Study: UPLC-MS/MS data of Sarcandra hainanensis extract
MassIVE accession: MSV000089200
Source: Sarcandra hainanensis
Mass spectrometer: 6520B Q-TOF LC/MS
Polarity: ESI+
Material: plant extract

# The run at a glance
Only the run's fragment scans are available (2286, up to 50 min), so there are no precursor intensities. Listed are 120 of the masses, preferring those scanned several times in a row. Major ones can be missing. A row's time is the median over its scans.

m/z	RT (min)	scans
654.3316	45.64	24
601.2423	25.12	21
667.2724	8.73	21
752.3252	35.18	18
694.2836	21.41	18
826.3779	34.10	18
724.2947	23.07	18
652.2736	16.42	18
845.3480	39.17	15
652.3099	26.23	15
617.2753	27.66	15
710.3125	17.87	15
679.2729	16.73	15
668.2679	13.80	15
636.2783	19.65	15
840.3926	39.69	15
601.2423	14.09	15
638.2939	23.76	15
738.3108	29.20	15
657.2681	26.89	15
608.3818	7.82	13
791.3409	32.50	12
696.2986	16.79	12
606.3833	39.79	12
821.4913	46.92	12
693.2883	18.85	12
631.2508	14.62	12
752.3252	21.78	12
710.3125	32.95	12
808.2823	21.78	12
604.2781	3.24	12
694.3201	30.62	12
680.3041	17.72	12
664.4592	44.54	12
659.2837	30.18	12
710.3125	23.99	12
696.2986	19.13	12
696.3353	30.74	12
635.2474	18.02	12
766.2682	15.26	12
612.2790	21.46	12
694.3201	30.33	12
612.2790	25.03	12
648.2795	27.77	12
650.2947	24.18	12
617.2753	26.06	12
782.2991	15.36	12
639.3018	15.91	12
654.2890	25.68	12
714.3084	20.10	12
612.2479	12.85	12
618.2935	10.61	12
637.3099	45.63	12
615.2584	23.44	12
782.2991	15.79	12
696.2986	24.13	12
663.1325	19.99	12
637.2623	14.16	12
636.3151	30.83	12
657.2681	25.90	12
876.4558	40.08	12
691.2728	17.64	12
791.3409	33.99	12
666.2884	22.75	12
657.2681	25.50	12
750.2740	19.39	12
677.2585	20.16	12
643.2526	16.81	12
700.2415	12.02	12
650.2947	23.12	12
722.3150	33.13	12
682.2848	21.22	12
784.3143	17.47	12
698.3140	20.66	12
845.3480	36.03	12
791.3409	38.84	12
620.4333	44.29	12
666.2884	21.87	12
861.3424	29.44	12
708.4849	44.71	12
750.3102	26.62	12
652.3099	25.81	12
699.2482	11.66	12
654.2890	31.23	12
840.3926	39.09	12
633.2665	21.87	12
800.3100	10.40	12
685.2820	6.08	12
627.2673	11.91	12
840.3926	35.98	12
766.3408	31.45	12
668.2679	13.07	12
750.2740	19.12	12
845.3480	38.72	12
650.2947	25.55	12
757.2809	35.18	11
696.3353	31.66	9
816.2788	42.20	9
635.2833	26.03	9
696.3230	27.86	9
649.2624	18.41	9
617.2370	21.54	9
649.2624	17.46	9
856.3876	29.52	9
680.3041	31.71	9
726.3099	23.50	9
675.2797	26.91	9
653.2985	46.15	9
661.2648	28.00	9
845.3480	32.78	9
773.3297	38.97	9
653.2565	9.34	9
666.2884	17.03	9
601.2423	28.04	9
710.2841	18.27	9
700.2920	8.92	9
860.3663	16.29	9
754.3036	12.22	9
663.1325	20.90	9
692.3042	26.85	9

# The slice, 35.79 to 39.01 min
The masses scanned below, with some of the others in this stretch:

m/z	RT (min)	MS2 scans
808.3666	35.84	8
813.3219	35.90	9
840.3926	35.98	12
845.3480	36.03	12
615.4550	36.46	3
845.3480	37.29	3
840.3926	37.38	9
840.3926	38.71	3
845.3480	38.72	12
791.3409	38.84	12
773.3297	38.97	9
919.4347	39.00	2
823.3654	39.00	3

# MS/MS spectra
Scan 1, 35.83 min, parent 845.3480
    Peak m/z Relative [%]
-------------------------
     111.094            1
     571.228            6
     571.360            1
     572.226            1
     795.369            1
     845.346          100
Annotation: Likely formula C48H54O12 ([M+Na]+, ion C48H54NaO12+). A better scan would help confirm this.
Chance of each structure for C48H54O12 [M+Na]+:
- COC(=O)C(C)=C1C(=O)C(O)C2(C)C3=C(CCC(C(=O)OC)(C4=CC5=C(CC(C)(C(=O)OC)C6=CC7=C(C)C8CC8C7(C)C(O)C6=O)C6CC6C5(C)C(O)C4=O)C13)C1CC12 29%
- COC(=O)C(C)=C1C(=O)C(O)C2(C)C3=C(CCC(C(=O)OC)(C4=CC5=C(CC(C(=O)OC)C6=C(C)C7=C(C)C8CC8C7(C)C(O)C6=O)C6CC6C5(C)C(O)C4=O)C13)C1CC12 21%
- something else 50%

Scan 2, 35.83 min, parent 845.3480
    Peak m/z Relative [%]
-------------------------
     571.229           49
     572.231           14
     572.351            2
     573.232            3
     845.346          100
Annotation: Tentatively COC(=O)C(C)=C1C(=O)C(O)C2(C)C3=C(CCC(C(=O)OC)(C4=CC5=C(CC(C(=O)OC)C6=C(C)C7=C(C)C8CC8C7(C)C(O)C6=O)C6CC6C5(C)C(O)C4=O)C13)C1CC12 or a related isomer (C48H54O12, [M+Na]+).

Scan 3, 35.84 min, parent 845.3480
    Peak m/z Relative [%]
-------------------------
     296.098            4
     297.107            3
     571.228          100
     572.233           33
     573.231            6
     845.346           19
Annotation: Tentatively COC(=O)C(C)=C1C(=O)C(O)C2(C)C3=C(CCC(C(=O)OC)(C4=CC5=C(CC(C(=O)OC)C6=C(C)C7=C(C)C8CC8C7(C)C(O)C6=O)C6CC6C5(C)C(O)C4=O)C13)C1CC12 or a related isomer (C48H54O12, [M+Na]+).

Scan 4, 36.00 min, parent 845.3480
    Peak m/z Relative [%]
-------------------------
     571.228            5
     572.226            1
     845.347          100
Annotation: Tentatively COC(=O)C(C)=C1C(=O)C(O)C2(C)C3=C(CCC(C(=O)OC)(C4=CC5=C(CC(C(=O)OC)C6=C(C)C7=C(C)C8CC8C7(C)C(O)C6=O)C6CC6C5(C)C(O)C4=O)C13)C1CC12 or a related isomer (C48H54O12, [M+Na]+).

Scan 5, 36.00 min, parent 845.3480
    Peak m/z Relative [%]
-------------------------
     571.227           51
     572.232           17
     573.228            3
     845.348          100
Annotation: Tentatively COC(=O)C(C)=C1C(=O)C(O)C2(C)C3=C(CCC(C(=O)OC)(C4=CC5=C(CC(C(=O)OC)C6=C(C)C7=C(C)C8CC8C7(C)C(O)C6=O)C6CC6C5(C)C(O)C4=O)C13)C1CC12 or a related isomer (C48H54O12, [M+Na]+).

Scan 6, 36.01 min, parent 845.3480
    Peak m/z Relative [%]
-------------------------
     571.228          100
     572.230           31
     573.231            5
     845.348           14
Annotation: Tentatively COC(=O)C(C)=C1C(=O)C(O)C2(C)C3=C(CCC(C(=O)OC)(C4=CC5=C(CC(C(=O)OC)C6=C(C)C7=C(C)C8CC8C7(C)C(O)C6=O)C6CC6C5(C)C(O)C4=O)C13)C1CC12 or a related isomer (C48H54O12, [M+Na]+).

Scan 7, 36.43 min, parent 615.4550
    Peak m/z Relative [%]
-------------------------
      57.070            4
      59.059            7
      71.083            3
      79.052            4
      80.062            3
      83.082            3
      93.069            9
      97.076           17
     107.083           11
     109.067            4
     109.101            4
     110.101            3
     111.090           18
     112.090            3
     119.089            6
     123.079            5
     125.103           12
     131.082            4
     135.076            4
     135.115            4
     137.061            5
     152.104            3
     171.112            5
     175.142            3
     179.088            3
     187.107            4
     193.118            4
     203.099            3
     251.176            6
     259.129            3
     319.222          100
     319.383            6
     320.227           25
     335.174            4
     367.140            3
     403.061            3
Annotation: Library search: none. Formula: undetermined. Low-mass fragments fit 97.076 C5H9N2+, 93.069 C7H9+, 59.059 C2H7N2+.

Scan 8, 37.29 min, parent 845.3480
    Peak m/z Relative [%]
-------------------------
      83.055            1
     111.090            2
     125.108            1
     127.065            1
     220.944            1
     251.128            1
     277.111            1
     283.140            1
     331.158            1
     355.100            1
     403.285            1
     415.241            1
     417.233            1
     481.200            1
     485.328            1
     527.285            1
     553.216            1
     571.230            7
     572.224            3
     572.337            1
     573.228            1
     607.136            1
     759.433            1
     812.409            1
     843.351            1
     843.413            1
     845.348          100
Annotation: Likely formula C48H54O12 ([M+Na]+, ion C48H54NaO12+). A better scan would help confirm this.
Fragment ions:
- 251.128 C14H19O4+
- 331.158 C12H27O10+
- 403.285 C25H39O4+
- 417.233 C17H37O11+
- 527.285 C27H43O10+
- 845.348 precursor
Chance of each structure for C48H54O12 [M+Na]+:
- COC(=O)C(C)=C1C(=O)C(O)C2(C)C3=C(CCC(C(=O)OC)(C4=CC5=C(CC(C)(C(=O)OC)C6=CC7=C(C)C8CC8C7(C)C(O)C6=O)C6CC6C5(C)C(O)C4=O)C13)C1CC12 29%
- COC(=O)C(C)=C1C(=O)C(O)C2(C)C3=C(CCC(C(=O)OC)(C4=CC5=C(CC(C(=O)OC)C6=C(C)C7=C(C)C8CC8C7(C)C(O)C6=O)C6CC6C5(C)C(O)C4=O)C13)C1CC12 21%
- something else 50%

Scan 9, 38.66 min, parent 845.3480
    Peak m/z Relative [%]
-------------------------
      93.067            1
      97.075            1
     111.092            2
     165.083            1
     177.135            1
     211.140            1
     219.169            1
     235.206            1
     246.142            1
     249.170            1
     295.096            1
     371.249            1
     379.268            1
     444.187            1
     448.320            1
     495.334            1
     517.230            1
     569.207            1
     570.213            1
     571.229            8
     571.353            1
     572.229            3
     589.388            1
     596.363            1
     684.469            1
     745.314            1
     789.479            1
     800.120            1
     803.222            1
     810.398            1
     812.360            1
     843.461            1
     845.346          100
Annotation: Likely formula C48H54O12 ([M+Na]+, ion C48H54NaO12+). A better scan would help confirm this.
Fragment ions:
- 235.206 C16H27O+
- 249.170 C12H25O5+
- 295.096 C18H15O4+
- 379.268 C19H39O7+
- 517.230 C33H34NaO4+
- 569.207 C32H34NaO8+
- 845.346 precursor
Chance of each structure for C48H54O12 [M+Na]+:
- COC(=O)C(C)=C1C(=O)C(O)C2(C)C3=C(CCC(C(=O)OC)(C4=CC5=C(CC(C)(C(=O)OC)C6=CC7=C(C)C8CC8C7(C)C(O)C6=O)C6CC6C5(C)C(O)C4=O)C13)C1CC12 29%
- COC(=O)C(C)=C1C(=O)C(O)C2(C)C3=C(CCC(C(=O)OC)(C4=CC5=C(CC(C(=O)OC)C6=C(C)C7=C(C)C8CC8C7(C)C(O)C6=O)C6CC6C5(C)C(O)C4=O)C13)C1CC12 21%
- something else 50%

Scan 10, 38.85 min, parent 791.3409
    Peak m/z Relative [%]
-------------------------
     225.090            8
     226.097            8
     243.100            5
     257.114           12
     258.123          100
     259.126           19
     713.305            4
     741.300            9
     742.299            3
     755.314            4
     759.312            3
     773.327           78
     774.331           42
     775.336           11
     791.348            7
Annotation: Best ion formula, uncertain: C47H51O11+. A better scan would help confirm this.
Fragment ions:
- 243.100 C15H15O3+
- 258.123 C16H18O3+•
- 713.305 C45H45O8+ (C2H6O3 lost)
- 741.300 C46H45O9+
- 773.327 C47H49O10+ (H2O lost)
- 774.331 C47H50O10+•

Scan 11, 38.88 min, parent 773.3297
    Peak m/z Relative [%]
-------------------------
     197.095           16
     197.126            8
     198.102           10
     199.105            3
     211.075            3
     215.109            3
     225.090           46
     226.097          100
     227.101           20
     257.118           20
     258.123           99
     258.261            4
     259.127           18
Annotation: Best ion formula, uncertain: C47H49O10+. This ion alone may not settle the call.
Fragment ions:
- 197.095 C14H13O+
- 198.102 C14H14O+•
- 226.097 C15H14O2+•
- 258.123 C16H18O3+•

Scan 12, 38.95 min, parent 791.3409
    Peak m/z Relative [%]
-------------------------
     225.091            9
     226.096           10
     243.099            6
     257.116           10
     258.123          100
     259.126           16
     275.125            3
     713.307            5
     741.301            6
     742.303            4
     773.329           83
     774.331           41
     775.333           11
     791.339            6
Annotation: Best ion formula, uncertain: C47H51O11+. A better scan would help confirm this.
Fragment ions:
- 226.096 C15H14O2+•
- 243.099 C15H15O3+
- 257.116 C16H17O3+
- 258.123 C16H18O3+•
- 713.307 C45H45O8+ (C2H6O3 lost)
- 741.301 C46H45O9+
- 773.329 C47H49O10+ (H2O lost)
- 791.339 precursor

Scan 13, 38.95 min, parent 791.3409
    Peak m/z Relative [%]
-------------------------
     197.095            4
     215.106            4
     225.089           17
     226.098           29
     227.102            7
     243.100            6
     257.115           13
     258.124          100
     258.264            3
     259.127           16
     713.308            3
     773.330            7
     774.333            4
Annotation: Best ion formula, uncertain: C47H51O11+.
Fragment ions:
- 226.098 C15H14O2+•
- 243.100 C15H15O3+
- 257.115 C16H17O3+
- 258.124 C16H18O3+•
- 773.330 C47H49O10+ (H2O lost)
Chance of each structure for C47H52O12 [M+H-H2O]+:
- COC(=O)C(C)=C1C(=O)C(O)C2C3=C(CCC(C(=O)OC)(C4=CC5=C(CC(C)(C(=O)OC)C6=CC7=C(C)C8CC8C7(C)C(O)C6=O)C6CC6C5(C)C(O)C4=O)C13)C1CC12 13%
- something else 87%

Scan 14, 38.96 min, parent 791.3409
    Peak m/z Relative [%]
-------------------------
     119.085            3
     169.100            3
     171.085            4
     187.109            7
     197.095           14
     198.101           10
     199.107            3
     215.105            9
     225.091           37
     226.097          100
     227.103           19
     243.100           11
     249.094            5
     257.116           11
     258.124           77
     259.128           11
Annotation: Best ion formula, uncertain: C47H51O11+.
Fragment ions:
- 187.109 C13H15O+
- 197.095 C14H13O+
- 215.105 C14H15O2+
- 226.097 C15H14O2+•
- 243.100 C15H15O3+
- 249.094 C10H17O7+
- 257.116 C16H17O3+
- 258.124 C16H18O3+•
Chance of each structure for C47H52O12 [M+H-H2O]+:
- COC(=O)C(C)=C1C(=O)C(O)C2C3=C(CCC(C(=O)OC)(C4=CC5=C(CC(C)(C(=O)OC)C6=CC7=C(C)C8CC8C7(C)C(O)C6=O)C6CC6C5(C)C(O)C4=O)C13)C1CC12 13%
- something else 87%

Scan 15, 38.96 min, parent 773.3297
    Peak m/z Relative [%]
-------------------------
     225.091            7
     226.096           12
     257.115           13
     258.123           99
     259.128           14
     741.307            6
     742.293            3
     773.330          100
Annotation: Best ion formula, uncertain: C47H49O10+. This ion alone may not settle the call.
Fragment ions:
- 257.115 C16H17O3+
- 258.123 C16H18O3+•
- 741.307 C46H45O9+ (CH4O lost)
- 773.330 precursor

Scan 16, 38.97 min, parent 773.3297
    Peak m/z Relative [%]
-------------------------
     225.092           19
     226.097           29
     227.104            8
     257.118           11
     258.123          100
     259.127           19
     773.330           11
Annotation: Best ion formula, uncertain: C47H49O10+. This ion alone may not settle the call.
Fragment ions:
- 226.097 C15H14O2+•
- 227.104 C15H15O2+
- 257.118 C16H17O3+
- 258.123 C16H18O3+•
- 773.330 precursor

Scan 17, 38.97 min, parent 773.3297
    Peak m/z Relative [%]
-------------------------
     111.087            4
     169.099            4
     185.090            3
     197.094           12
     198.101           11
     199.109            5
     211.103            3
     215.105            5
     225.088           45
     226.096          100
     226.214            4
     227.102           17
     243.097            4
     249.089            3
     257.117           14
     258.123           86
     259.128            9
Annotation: Best ion formula, uncertain: C47H49O10+. This ion alone may not settle the call.
Fragment ions:
- 197.094 C14H13O+
- 199.109 C14H15O+
- 215.105 C14H15O2+
- 226.096 C15H14O2+•
- 257.117 C16H17O3+
- 258.123 C16H18O3+•

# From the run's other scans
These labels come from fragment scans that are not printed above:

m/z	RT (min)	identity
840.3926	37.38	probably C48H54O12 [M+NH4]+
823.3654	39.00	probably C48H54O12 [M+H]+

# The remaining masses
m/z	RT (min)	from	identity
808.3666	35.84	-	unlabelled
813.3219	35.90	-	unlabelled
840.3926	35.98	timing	probably [M+NH4]+ of the molecule that gives 845.3480 (C48H54O12)
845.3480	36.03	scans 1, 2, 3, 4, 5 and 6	tentatively COC(=O)C(C)=C1C(=O)C(O)C2(C)C3=C(CCC(C(=O)OC)(C4=CC5=C(CC(C(=O)OC)C6=C(C)C7=C(C)C8CC8C7(C)C(O)C6=O)C6CC6C5(C)C(O)C4=O)C13)C1CC12 or an isomer, C48H54O12 [M+Na]+
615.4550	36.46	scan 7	unlabelled
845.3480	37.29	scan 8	probably C48H54O12 [M+Na]+
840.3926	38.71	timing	probably [M+NH4]+ of the molecule that gives 845.3480 (C48H54O12)
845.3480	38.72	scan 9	probably C48H54O12 [M+Na]+
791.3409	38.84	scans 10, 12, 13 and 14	tentatively C47H51O11+
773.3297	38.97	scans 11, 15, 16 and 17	tentatively C47H49O10+
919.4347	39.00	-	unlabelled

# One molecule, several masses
- At 36.03 min, 2 masses probably come from one molecule, tentatively COC(=O)C(C)=C1C(=O)C(O)C2(C)C3=C(CCC(C(=O)OC)(C4=CC5=C(CC(C(=O)OC)C6=C(C)C7=C(C)C8CC8C7(C)C(O)C6=O)C6CC6C5(C)C(O)C4=O)C13)C1CC12 or an isomer (C48H54O12): 845.3480 [M+Na]+ and 840.3926 [M+NH4]+.
- At 38.72 min, 2 masses probably come from one molecule, C48H54O12: 845.3480 [M+Na]+ and 840.3926 [M+NH4]+.